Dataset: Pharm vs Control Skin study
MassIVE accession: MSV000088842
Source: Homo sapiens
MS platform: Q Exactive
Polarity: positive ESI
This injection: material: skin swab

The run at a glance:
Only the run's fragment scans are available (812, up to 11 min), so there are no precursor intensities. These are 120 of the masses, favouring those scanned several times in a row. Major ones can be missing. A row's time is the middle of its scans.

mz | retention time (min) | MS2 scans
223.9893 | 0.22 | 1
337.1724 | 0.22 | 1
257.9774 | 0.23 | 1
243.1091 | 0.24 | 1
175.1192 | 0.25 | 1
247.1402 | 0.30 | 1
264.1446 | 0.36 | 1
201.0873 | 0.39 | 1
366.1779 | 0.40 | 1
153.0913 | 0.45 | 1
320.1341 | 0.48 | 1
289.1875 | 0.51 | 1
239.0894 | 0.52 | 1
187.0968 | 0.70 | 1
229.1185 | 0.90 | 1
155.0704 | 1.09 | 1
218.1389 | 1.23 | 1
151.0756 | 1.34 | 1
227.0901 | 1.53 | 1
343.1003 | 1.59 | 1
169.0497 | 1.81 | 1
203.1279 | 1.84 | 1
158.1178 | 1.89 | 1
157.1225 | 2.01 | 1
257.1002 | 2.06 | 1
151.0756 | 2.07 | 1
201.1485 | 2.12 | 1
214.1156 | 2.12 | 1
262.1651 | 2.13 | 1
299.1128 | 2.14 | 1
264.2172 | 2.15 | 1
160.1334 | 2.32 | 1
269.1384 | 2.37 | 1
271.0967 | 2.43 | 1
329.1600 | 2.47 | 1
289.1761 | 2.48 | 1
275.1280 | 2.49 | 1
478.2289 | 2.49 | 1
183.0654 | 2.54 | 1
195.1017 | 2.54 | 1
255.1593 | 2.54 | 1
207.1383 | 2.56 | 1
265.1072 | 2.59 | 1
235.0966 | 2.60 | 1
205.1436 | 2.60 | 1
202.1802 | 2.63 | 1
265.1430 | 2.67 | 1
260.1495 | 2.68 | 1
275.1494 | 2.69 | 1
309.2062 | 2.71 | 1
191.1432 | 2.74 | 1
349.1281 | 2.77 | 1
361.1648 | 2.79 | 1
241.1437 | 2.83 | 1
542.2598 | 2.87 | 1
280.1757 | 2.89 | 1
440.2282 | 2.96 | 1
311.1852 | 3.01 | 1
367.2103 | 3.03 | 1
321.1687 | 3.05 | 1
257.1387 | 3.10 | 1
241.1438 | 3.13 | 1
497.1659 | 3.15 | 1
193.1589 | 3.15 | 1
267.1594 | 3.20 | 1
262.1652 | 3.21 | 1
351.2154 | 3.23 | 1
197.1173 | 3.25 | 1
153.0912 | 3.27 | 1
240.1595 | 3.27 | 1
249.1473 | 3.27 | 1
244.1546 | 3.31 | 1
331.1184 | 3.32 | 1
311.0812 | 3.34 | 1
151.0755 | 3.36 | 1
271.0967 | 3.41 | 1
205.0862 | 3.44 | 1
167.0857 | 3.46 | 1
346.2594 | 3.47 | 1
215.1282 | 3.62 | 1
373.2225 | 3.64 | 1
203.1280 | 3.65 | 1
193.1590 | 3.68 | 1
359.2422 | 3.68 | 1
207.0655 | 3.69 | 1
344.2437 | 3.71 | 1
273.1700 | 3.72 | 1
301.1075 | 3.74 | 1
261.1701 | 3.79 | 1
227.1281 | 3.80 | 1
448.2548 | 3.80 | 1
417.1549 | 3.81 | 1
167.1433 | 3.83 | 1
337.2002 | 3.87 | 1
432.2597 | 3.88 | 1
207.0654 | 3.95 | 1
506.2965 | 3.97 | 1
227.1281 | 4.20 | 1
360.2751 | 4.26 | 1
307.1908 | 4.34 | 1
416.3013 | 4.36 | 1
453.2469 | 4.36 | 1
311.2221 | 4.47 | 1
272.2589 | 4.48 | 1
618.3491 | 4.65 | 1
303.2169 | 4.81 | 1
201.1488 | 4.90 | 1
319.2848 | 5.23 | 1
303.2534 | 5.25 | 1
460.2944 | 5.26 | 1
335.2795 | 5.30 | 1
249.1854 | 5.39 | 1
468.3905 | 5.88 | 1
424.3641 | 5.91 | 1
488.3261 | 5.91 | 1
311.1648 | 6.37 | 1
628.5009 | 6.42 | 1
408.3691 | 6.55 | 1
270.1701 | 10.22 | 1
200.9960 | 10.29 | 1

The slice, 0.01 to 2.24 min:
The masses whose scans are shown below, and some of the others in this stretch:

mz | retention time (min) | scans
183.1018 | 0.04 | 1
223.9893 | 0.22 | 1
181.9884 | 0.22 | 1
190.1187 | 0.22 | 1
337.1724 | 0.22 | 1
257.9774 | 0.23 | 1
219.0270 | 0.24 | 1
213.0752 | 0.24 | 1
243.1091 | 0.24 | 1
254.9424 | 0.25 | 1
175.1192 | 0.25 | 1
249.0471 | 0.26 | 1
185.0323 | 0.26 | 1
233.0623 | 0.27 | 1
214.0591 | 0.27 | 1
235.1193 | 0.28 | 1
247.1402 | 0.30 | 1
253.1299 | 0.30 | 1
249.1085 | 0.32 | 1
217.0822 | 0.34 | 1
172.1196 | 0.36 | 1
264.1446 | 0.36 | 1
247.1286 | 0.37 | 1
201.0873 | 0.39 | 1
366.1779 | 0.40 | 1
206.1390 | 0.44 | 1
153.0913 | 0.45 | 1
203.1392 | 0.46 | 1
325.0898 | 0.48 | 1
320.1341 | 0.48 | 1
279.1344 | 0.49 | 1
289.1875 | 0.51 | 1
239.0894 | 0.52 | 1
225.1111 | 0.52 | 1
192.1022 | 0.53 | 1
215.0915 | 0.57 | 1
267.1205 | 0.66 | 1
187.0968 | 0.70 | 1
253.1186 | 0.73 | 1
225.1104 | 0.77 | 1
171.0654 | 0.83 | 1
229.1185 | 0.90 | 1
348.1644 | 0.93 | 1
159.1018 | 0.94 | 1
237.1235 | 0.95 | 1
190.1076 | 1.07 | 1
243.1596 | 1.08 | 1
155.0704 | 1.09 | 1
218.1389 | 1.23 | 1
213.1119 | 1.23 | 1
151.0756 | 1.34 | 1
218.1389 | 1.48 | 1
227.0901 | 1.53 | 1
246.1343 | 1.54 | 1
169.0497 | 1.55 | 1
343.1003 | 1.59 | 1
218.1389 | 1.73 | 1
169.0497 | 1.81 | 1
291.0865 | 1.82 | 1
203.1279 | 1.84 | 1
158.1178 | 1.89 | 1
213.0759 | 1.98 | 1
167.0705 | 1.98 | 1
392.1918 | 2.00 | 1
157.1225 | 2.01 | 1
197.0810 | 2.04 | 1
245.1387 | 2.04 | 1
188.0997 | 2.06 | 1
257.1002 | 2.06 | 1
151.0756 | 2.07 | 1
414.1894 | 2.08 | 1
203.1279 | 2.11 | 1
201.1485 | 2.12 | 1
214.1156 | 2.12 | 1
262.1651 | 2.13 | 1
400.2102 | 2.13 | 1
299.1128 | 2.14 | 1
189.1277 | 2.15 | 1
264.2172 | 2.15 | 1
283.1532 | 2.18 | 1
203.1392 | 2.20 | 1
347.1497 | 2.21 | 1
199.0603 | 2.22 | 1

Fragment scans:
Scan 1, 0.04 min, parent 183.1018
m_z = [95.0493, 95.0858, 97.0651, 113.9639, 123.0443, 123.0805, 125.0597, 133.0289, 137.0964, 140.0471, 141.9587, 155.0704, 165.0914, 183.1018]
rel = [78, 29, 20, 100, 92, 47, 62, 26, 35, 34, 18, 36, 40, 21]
C10H15O3+; most likely C10H14O3 as [M+H]+. No structure assigned.
Fragment ions: 95.0493: C6H7O+ (loss of C4H8O2); 95.0858: C7H11+ (loss of C3H4O3); 97.0651: C6H9O+ (loss of C4H6O2); 123.0443: C7H7O2+ (loss of C3H8O); 123.0805: C8H11O+ (loss of C2H4O2); 125.0597: C7H9O2+ (loss of C3H6O); 137.0964: C9H13O+ (loss of CH2O2); 140.0471: C7H8O3+•; 155.0704: C8H11O3+ (loss of C2H4); 165.0914: C10H13O2+ (loss of H2O); 183.1018: precursor

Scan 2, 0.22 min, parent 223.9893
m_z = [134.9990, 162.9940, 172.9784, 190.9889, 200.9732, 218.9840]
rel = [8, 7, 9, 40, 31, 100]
Likely metal adduct ion.

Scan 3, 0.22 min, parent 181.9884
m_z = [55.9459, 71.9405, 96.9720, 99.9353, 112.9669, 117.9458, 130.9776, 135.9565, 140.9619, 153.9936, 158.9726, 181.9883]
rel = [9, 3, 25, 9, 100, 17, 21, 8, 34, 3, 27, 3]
Likely inorganic or metal-containing ion.

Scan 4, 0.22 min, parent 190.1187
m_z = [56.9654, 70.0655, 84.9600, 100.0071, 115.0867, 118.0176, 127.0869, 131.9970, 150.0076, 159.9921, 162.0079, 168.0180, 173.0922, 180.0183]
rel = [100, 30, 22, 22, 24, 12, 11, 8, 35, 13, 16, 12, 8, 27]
C7H16N3O3+; most likely C7H15N3O3 as [M+H]+. No structure assigned. Much of the strong signal is not assigned to this ion.

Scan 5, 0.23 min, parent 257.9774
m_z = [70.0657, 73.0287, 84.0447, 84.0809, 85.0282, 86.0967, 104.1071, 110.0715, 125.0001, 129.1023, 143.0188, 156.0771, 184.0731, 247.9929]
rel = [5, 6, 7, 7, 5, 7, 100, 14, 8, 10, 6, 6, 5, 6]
Likely inorganic or metal-containing ion. A better scan would help confirm this.

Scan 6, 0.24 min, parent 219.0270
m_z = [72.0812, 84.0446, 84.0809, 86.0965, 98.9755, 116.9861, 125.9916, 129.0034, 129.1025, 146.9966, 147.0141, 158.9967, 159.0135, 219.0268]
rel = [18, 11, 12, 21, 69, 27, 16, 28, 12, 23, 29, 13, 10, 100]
Low-mass fragments fit 84.0446 C4H6NO+.

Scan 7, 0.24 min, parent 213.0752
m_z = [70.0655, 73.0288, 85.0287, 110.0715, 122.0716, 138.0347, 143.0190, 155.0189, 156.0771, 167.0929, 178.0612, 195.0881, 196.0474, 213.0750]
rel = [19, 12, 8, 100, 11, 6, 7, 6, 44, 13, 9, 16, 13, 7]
[M+K]+ of C6H14N4O2; best candidate, uncertain: Arginine, NC(N)=NCCCC(N)C(=O)O. Another ion of the same compound would help confirm this.
Fragment ions: 70.0655: C4H8N+ (loss of C2H6KN3O2); 73.0288: C3H5O2+ (loss of C3H9KN4); 85.0287: C4H5O2+ (loss of C2H9KN4); 110.0715: C5H8N3+; 122.0716: C6H8N3+; 156.0771: C6H10N3O2+; 213.0750: precursor

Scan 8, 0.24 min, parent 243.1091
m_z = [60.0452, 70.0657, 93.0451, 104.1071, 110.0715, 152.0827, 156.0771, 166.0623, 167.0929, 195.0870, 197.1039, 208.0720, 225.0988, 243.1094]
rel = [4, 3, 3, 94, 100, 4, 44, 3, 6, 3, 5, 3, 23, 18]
Ion formula C9H15N4O4+; adduct and structure open. Class: Carboxylic acids and derivatives.
Fragment ions: 60.0452: C2H6NO+ (loss of C7H9N3O3); 110.0715: C5H8N3+ (loss of C4H7NO4); 152.0827: C7H10N3O+ (loss of C2H5NO3); 156.0771: C6H10N3O2+ (loss of C3H5NO2); 167.0929: C7H11N4O+ (loss of C2H4O3); 197.1039: C8H13N4O2+ (loss of CH2O2); 225.0988: C9H13N4O3+ (loss of H2O); 243.1094: precursor

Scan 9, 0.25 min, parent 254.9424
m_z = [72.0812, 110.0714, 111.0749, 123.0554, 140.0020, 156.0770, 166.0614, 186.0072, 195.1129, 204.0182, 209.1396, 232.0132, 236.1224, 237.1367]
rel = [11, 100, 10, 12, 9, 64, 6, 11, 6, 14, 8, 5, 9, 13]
Unassigned.

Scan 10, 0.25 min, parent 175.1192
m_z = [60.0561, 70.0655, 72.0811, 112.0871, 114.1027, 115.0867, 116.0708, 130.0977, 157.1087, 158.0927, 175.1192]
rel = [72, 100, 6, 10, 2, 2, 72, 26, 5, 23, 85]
Elutes with scan 7, and the two masses fit one molecule, C6H14N4O2, as [M+K]+ there and [M+H]+ here. [M+H]+ of Arginine (C6H14N4O2); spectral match. N=C(N)NCCCC(N)C(=O)O.
Fragment ions: 70.0655: C4H8N+ (loss of C2H7N3O2); 72.0811: C4H10N+ (loss of C2H5N3O2); 112.0871: C5H10N3+ (loss of CH5NO2); 114.1027: C5H12N3+ (loss of CH3NO2); 115.0867: C5H11N2O+ (loss of CH4N2O); 116.0708: C5H10NO2+ from *CCCC(N)C(=O)O; 130.0977: C5H12N3O+ (loss of CH3NO); 157.1087: C6H13N4O+ (loss of H2O); 158.0927: C6H12N3O2+ (loss of NH3); 175.1192: precursor

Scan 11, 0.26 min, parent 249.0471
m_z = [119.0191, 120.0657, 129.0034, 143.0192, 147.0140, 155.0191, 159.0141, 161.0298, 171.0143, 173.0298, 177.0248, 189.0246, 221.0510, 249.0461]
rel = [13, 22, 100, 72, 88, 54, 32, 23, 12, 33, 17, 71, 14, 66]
Unknown.

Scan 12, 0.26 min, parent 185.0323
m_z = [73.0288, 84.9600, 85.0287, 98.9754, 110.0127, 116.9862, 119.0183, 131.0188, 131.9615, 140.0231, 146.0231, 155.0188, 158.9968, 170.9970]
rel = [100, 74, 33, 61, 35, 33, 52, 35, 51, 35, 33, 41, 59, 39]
Low-mass fragments fit 73.0288 C3H5O2+.

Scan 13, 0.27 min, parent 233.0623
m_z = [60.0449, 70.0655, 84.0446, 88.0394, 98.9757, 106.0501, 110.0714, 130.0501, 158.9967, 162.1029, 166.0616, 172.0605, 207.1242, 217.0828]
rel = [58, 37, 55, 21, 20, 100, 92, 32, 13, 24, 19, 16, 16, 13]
Not annotated.

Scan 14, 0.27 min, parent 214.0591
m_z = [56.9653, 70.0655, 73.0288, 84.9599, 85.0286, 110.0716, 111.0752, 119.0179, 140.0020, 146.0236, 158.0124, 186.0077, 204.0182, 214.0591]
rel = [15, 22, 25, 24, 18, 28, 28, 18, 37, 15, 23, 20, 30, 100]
Ion formula probably C6H13KN3O3+. Another ion of the same compound would help confirm this.

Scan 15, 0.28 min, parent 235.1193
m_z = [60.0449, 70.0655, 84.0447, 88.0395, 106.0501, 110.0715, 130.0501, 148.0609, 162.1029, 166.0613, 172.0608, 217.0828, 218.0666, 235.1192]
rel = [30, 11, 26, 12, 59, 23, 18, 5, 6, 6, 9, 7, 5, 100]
Ion formula C11H15N4O2+; adduct and structure open. Class: Carboxylic acids and derivatives.
Fragment ions: 60.0449: C2H6NO+ (loss of C9H9N3O); 70.0655: C4H8N+ (loss of C7H7N3O2); 84.0447: C4H6NO+ (loss of C7H9N3O); 88.0395: C3H6NO2+ (loss of C8H9N3); 110.0715: C5H8N3+ (loss of C6H7NO2); 162.1029: C9H12N3+ (loss of C2H3NO2); 166.0613: C7H8N3O2+ (loss of C4H7N); 235.1192: precursor

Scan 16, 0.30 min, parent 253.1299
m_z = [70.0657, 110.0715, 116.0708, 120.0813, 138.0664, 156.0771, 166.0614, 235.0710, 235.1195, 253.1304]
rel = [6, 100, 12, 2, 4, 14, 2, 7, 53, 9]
Tentatively Histidylproline, NC(Cc1c[nH]cn1)C(=O)N1CCCC1C(=O)O or a related isomer (C11H16N4O3, [M+H]+). Class: Carboxylic acids and derivatives.
Fragment ions: 70.0657: C4H8N+ (loss of C7H9N3O3); 110.0715: C5H8N3+ (loss of C6H9NO3); 116.0708: C5H10NO2+ (loss of C6H7N3O); 138.0664: C6H8N3O+ (loss of C5H9NO2); 156.0771: C6H10N3O2+ (loss of C5H7NO); 235.1195: C11H15N4O2+ (loss of H2O); 253.1304: precursor

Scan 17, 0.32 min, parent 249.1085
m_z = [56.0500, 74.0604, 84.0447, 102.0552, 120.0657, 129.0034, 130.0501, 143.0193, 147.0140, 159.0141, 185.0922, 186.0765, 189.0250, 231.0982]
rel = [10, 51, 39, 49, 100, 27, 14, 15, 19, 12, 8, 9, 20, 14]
[M+H]+ of C9H16N2O6, probably gamma-glutamylthreonine, CC(O)C(NC(=O)CCC(N)C(=O)O)C(=O)O.
Ranked candidates for C9H16N2O6 [M+H]+: gamma-glutamylthreonine, CC(O)C(NC(=O)CCC(N)C(=O)O)C(=O)O (0.74); not listed (0.26)
Fragment ions: 56.0500: C3H6N+ (loss of C6H11NO6); 74.0604: C3H8NO+ (loss of C6H9NO5); 84.0447: C4H6NO+ (loss of C5H11NO5); 102.0552: C4H8NO2+ from *CCC(N)C(=O)O; 120.0657: C4H10NO3+ from *NC(C(=O)O)C(C)O; 130.0501: C5H8NO3+ from *C(=O)CCC(N)C(=O)O; 185.0922: C8H13N2O3+ (loss of CH2O2 + H2O); 186.0765: C8H12NO4+ (loss of CH5NO2); 231.0982: C9H15N2O5+ (loss of H2O)

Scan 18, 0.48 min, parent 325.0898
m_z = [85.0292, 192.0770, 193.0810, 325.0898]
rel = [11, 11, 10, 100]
C13H18NaO8+; most likely C13H18O8 as [M+Na]+. No structure assigned. Class: Organooxygen compounds. Another ion of the same compound would help confirm this.
Fragment ions: 85.0292: C4H5O2+; 325.0898: precursor

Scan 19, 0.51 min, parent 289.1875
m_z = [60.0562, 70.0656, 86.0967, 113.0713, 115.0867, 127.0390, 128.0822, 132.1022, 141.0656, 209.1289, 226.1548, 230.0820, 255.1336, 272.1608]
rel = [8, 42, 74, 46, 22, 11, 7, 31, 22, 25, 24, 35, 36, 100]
C12H25N4O4+; most likely C12H24N4O4 as [M+H]+. No structure assigned. Class: Carboxylic acids and derivatives.
Ranked candidates for C12H24N4O4 [M+H]+: CCC(C)C(NC(=O)C(N)CCCNC(N)=O)C(=O)O (in silico) (0.08); CC(C)CC(NC(=O)C(N)CCCNC(N)=O)C(=O)O (in silico) (0.05); not listed (0.87)
Fragment ions: 70.0656: C4H8N+; 86.0967: C5H12N+; 113.0713: C5H9N2O+ (loss of C7H16N2O3); 115.0867: C5H11N2O+ (loss of C7H14N2O3); 127.0390: C6H7O3+ (loss of C6H18N4O); 128.0822: C5H10N3O+ (loss of C7H15NO3); 132.1022: C6H14NO2+ (loss of C6H11N3O2); 141.0656: C6H9N2O2+ (loss of C6H16N2O2); 209.1289: C11H17N2O2+; 226.1548: C11H20N3O2+ (loss of CH5NO2); 272.1608: C12H22N3O4+ (loss of NH3)

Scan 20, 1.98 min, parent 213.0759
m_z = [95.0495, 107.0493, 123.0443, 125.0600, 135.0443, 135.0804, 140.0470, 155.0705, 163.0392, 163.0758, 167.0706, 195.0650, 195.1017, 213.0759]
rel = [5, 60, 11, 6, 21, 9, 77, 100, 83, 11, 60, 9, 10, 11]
[M+H]+ of C10H12O5; best candidate, uncertain: Danielone, COc1cc(C(=O)CO)cc(OC)c1O.
Ranked candidates for C10H12O5 [M+H]+: Danielone, COc1cc(C(=O)CO)cc(OC)c1O (0.67); not listed (0.33)
Fragment ions: 95.0495: C6H7O+ (loss of C4H6O4); 107.0493: C7H7O+ (loss of C3H6O4); 123.0443: C7H7O2+ (loss of C3H6O3); 125.0600: C7H9O2+ (loss of C3H4O3); 135.0443: C8H7O2+ (loss of C2H6O3); 135.0804: C9H11O+ (loss of CH2O4); 140.0470: C7H8O3+•; 155.0705: C8H11O3+ (loss of C2H2O2); 163.0392: C9H7O3+; 167.0706: C9H11O3+ (loss of CH2O2); 195.0650: C10H11O4+ (loss of H2O); 213.0759: precursor

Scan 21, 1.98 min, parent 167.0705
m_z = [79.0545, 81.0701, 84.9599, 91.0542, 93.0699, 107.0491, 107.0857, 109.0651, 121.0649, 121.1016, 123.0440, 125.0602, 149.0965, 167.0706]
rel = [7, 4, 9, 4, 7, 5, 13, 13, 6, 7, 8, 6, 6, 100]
C9H11O3+; most likely C9H10O3 as [M+H]+. No structure assigned.
Fragment ions: 79.0545: C6H7+ (loss of C3H4O3); 81.0701: C6H9+ (loss of C3H2O3); 91.0542: C7H7+ (loss of C2H4O3); 93.0699: C7H9+ (loss of C2H2O3); 107.0491: C7H7O+ (loss of C2H4O2); 109.0651: C7H9O+ (loss of C2H2O2); 121.0649: C8H9O+ (loss of CH2O2); 123.0440: C7H7O2+ (loss of C2H4O); 125.0602: C7H9O2+ (loss of C2H2O); 167.0706: precursor

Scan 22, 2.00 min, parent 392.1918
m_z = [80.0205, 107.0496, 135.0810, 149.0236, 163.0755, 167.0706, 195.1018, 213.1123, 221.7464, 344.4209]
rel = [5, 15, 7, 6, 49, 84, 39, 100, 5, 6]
Tentatively Dihydrosyringin, COc1cc(CCCO)cc(OC)c1OC1OC(CO)C(O)C(O)C1O or a related isomer (C17H26O9, [M+NH4]+). Class: Organooxygen compounds.
Fragment ions: 107.0496: C7H7O+; 135.0810: C9H11O+; 149.0236: C8H5O3+; 163.0755: C10H11O2+; 167.0706: C9H11O3+; 195.1018: C11H15O3+ (loss of C6H15NO6); 213.1123: C11H17O4+ (loss of C6H13NO5)

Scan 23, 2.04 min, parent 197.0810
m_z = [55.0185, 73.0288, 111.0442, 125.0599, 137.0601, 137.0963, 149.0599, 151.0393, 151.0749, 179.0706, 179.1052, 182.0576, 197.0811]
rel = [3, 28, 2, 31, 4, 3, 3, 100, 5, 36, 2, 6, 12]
[M+H]+ of C10H12O4; best candidate, uncertain: beta-Hydroxypropiovanillone, COc1cc(C(=O)CCO)ccc1O. Class: Organooxygen compounds.
Ranked candidates for C10H12O4 [M+H]+: beta-Hydroxypropiovanillone, COc1cc(C(=O)CCO)ccc1O (0.58); 3-hydroxy-1-(3-hydroxy-4-methoxyphenyl)propan-1-one, COc1ccc(C(=O)CCO)cc1O (0.03); not listed (0.39)
Fragment ions: 73.0288: C3H5O2+ (loss of C7H8O2); 125.0599: C7H9O2+ (loss of C3H4O2); 151.0393: C8H7O3+ (loss of C2H6O); 151.0749: C9H11O2+ (loss of CH2O2); 179.0706: C10H11O3+ (loss of H2O); 197.0811: precursor

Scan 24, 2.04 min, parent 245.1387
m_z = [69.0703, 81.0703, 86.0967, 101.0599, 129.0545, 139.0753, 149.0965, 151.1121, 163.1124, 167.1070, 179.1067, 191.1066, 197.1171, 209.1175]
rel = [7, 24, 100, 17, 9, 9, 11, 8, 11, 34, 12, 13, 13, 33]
Neutral losses: 2 H2O to 209.1175, 3 H2O to 191.1066. Low-mass fragments fit 167.1070 C10H15O2+, 151.1121 C10H15O+, 129.0545 C6H9O3+, 101.0599 C5H9O2+, 86.0967 C5H12N+, 81.0703 C6H9+, 69.0703 C5H9+.

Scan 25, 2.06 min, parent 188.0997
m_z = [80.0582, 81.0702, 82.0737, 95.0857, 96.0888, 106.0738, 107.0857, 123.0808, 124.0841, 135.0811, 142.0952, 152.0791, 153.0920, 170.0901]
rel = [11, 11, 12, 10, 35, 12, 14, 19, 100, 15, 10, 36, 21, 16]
Ion formula probably C9H15O4+. What was isolated is the M+1 isotope of that ion.

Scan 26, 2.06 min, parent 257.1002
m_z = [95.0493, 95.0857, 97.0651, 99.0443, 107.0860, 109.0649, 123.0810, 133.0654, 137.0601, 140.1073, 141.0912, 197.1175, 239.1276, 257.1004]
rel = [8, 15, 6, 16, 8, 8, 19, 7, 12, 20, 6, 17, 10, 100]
C10H18NaO6+; most likely C10H18O6 as [M+Na]+. No structure assigned. Another ion of the same compound would help confirm this.
Fragment ions: 95.0493: C6H7O+; 95.0857: C7H11+ (loss of C3H7NaO6); 97.0651: C6H9O+ (loss of C4H9NaO5); 99.0443: C5H7O2+ (loss of C5H11NaO4); 107.0860: C8H11+; 109.0649: C7H9O+; 123.0810: C8H11O+; 133.0654: C9H9O+; 137.0601: C8H9O2+; 141.0912: C8H13O2+ (loss of C2H5NaO4); 257.1004: precursor

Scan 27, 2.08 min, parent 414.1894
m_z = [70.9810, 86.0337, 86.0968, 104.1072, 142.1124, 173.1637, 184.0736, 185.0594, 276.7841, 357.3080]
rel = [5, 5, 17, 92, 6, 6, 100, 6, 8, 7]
Tentatively the lipid LPC 8:1;O2 (C16H32NO9P, [M+H]+).
Fragment ions: 86.0968: C5H12N+; 104.1072: C5H14NO+; 184.0736: C5H15NO4P+; 185.0594: C12H9O2+

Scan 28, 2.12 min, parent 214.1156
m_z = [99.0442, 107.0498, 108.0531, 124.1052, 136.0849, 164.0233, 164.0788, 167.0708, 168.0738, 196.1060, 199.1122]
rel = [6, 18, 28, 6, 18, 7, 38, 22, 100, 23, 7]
Ion formula C11H17O4+; adduct and structure open. What was isolated is the M+1 isotope of that ion.

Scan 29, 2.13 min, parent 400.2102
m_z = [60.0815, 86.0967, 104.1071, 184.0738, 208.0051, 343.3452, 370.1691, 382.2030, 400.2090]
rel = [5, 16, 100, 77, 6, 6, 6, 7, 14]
Tentatively the lipid LPC 8:0;O (C16H34NO8P, [M+H]+).
Fragment ions: 60.0815: C3H10N+; 86.0967: C5H12N+; 104.1071: C5H14NO+; 184.0738: C5H15NO4P+; 400.2090: precursor

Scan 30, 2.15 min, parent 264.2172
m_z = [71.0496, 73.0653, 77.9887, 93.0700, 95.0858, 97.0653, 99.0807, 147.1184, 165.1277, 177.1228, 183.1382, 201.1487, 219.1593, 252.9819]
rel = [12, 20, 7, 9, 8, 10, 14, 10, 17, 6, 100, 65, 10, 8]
Ion formula C13H30NO4+; adduct and structure open.
Fragment ions: 71.0496: C4H7O+; 73.0653: C4H9O+ (loss of C9H21NO3); 93.0700: C7H9+; 95.0858: C7H11+; 97.0653: C6H9O+; 99.0807: C6H11O+; 165.1277: C11H17O+; 183.1382: C11H19O2+; 201.1487: C11H21O3+; 219.1593: C11H23O4+ (loss of C2H7N)

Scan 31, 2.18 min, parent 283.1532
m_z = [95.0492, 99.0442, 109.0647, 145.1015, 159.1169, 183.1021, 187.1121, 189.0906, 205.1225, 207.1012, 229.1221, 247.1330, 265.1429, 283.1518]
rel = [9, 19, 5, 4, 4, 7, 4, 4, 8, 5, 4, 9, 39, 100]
Neutral losses: H2O to 265.1429, 2 H2O to 247.1330. Low-mass fragments fit 159.1169 C12H15+, 145.1015 C11H13+, 109.0647 C7H9O+, 99.0442 C5H7O2+, 95.0492 C6H7O+.

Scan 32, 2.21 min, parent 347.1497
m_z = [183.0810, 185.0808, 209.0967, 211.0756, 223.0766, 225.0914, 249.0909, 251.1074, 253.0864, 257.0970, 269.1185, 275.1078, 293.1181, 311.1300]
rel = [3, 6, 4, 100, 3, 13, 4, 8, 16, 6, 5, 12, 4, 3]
Tentatively Oc1ccc2cc1-c1cc(ccc1O)CC(O)C(O)CC(O)C(O)C2 or a related isomer (C19H22O6, [M+H]+).
Ranked candidates for C19H22O6 [M+H]+: Oc1ccc2cc1-c1cc(ccc1O)CC(O)C(O)CC(O)C(O)C2 (0.35); Oc1ccc2cc1-c1cc(ccc1O)CC(O)C(O)C(O)CC(O)C2 (0.11); not listed (0.54)
Fragment ions: 185.0808: C9H13O4+ (loss of C10H10O2); 209.0967: C15H13O+ (loss of C4H10O5); 211.0756: C14H11O2+ (loss of C5H12O4); 225.0914: C15H13O2+ (loss of C4H10O4); 249.0909: C17H13O2+; 251.1074: C17H15O2+; 253.0864: C16H13O3+; 257.0970: C19H13O+; 269.1185: C17H17O3+ (loss of C2H6O3); 275.1078: C19H15O2+

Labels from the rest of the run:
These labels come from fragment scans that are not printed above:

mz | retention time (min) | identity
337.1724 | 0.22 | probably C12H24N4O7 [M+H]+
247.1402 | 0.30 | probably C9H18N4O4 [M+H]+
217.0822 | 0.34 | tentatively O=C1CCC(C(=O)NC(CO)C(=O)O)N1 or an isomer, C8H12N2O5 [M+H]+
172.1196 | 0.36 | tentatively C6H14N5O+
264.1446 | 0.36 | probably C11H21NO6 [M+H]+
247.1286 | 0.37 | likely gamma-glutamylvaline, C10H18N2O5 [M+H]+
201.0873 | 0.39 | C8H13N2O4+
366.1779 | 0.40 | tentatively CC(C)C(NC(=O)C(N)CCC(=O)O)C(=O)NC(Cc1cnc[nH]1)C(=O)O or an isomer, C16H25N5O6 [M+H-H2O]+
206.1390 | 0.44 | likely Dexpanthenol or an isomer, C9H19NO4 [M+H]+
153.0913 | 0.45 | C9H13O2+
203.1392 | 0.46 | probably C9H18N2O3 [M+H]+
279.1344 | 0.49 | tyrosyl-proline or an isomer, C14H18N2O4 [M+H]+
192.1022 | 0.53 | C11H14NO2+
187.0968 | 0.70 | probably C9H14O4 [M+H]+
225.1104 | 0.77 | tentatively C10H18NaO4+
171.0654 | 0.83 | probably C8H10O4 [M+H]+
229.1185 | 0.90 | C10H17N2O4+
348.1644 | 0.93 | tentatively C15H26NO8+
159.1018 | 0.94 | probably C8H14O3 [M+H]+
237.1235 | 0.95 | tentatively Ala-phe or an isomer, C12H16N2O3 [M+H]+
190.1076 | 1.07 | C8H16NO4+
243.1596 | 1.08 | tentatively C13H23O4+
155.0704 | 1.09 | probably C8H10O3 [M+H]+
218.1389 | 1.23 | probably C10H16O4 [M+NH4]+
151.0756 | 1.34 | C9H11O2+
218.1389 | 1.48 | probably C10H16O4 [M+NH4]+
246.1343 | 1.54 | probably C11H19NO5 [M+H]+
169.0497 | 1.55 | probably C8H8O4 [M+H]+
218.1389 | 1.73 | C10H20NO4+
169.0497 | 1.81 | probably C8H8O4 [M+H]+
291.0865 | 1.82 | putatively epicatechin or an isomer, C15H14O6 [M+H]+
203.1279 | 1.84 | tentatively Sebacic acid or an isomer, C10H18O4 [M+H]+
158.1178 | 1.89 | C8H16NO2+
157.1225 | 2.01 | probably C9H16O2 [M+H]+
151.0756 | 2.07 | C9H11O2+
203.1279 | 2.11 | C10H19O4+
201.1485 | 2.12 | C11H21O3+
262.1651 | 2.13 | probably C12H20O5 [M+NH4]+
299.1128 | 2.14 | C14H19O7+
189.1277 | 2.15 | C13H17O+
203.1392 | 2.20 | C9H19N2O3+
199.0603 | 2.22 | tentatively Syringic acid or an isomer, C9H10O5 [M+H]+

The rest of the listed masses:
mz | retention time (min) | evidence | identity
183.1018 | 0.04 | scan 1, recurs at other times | probably C10H14O3 [M+H]+ (perhaps background, or a peak's tail)
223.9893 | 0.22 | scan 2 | probably a metal adduct ion
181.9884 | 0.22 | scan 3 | probably an inorganic or metal-containing ion
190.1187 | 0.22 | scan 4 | probably C7H15N3O3 [M+H]+ (the spectrum may be mixed)
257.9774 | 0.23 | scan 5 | probably an inorganic or metal-containing ion
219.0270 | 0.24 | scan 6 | unlabelled
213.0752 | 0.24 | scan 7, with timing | probably [M+K]+ of the molecule that gives 175.1192 (putatively Arginine)
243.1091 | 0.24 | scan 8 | C9H15N4O4+
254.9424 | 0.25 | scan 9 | unlabelled
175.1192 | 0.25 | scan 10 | putatively Arginine, C6H14N4O2 [M+H]+
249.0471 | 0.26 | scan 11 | unlabelled
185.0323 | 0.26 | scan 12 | unlabelled
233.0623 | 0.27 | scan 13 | unlabelled
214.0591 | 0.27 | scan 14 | tentatively C6H13KN3O3+
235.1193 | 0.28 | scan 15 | C11H15N4O2+
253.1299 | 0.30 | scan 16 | tentatively Histidylproline or an isomer, C11H16N4O3 [M+H]+
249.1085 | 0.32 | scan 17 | likely gamma-glutamylthreonine, C9H16N2O6 [M+H]+
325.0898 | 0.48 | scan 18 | probably C13H18O8 [M+Na]+
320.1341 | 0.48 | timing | probably [M+NH4]+ of the molecule that gives 325.0898 (C13H18O8)
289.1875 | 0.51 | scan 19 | probably C12H24N4O4 [M+H]+
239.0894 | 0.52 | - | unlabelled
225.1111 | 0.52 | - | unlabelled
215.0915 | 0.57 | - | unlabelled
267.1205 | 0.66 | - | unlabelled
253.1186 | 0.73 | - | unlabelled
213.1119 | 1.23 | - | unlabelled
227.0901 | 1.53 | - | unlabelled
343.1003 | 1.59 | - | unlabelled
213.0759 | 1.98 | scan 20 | tentatively Danielone, C10H12O5 [M+H]+
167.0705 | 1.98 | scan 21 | probably C9H10O3 [M+H]+
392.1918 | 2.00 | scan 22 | tentatively Dihydrosyringin or an isomer, C17H26O9 [M+NH4]+
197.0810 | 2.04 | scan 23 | tentatively beta-Hydroxypropiovanillone, C10H12O4 [M+H]+
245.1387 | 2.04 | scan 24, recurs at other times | unlabelled (perhaps background, or a peak's tail)
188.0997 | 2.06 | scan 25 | perhaps an isotope peak of C9H15O4+
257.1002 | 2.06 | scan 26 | probably C10H18O6 [M+Na]+
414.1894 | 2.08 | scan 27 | tentatively LPC 8:1;O2, C16H32NO9P [M+H]+
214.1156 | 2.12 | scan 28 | perhaps an isotope peak of C11H17O4+
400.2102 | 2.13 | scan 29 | tentatively LPC 8:0;O, C16H34NO8P [M+H]+
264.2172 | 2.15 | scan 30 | C13H30NO4+
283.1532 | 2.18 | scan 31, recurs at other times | unlabelled (perhaps background, or a peak's tail)
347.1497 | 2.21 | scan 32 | tentatively Oc1ccc2cc1-c1cc(ccc1O)CC(O)C(O)CC(O)C(O)C2 or an isomer, C19H22O6 [M+H]+

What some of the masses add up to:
- At 0.25 min, 2 masses probably come from one molecule, putatively Arginine (C6H14N4O2): 175.1192 [M+H]+ and 213.0752 [M+K]+.
- At 0.48 min, 2 masses probably come from one molecule, C13H18O8: 325.0898 [M+Na]+ and 320.1341 [M+NH4]+.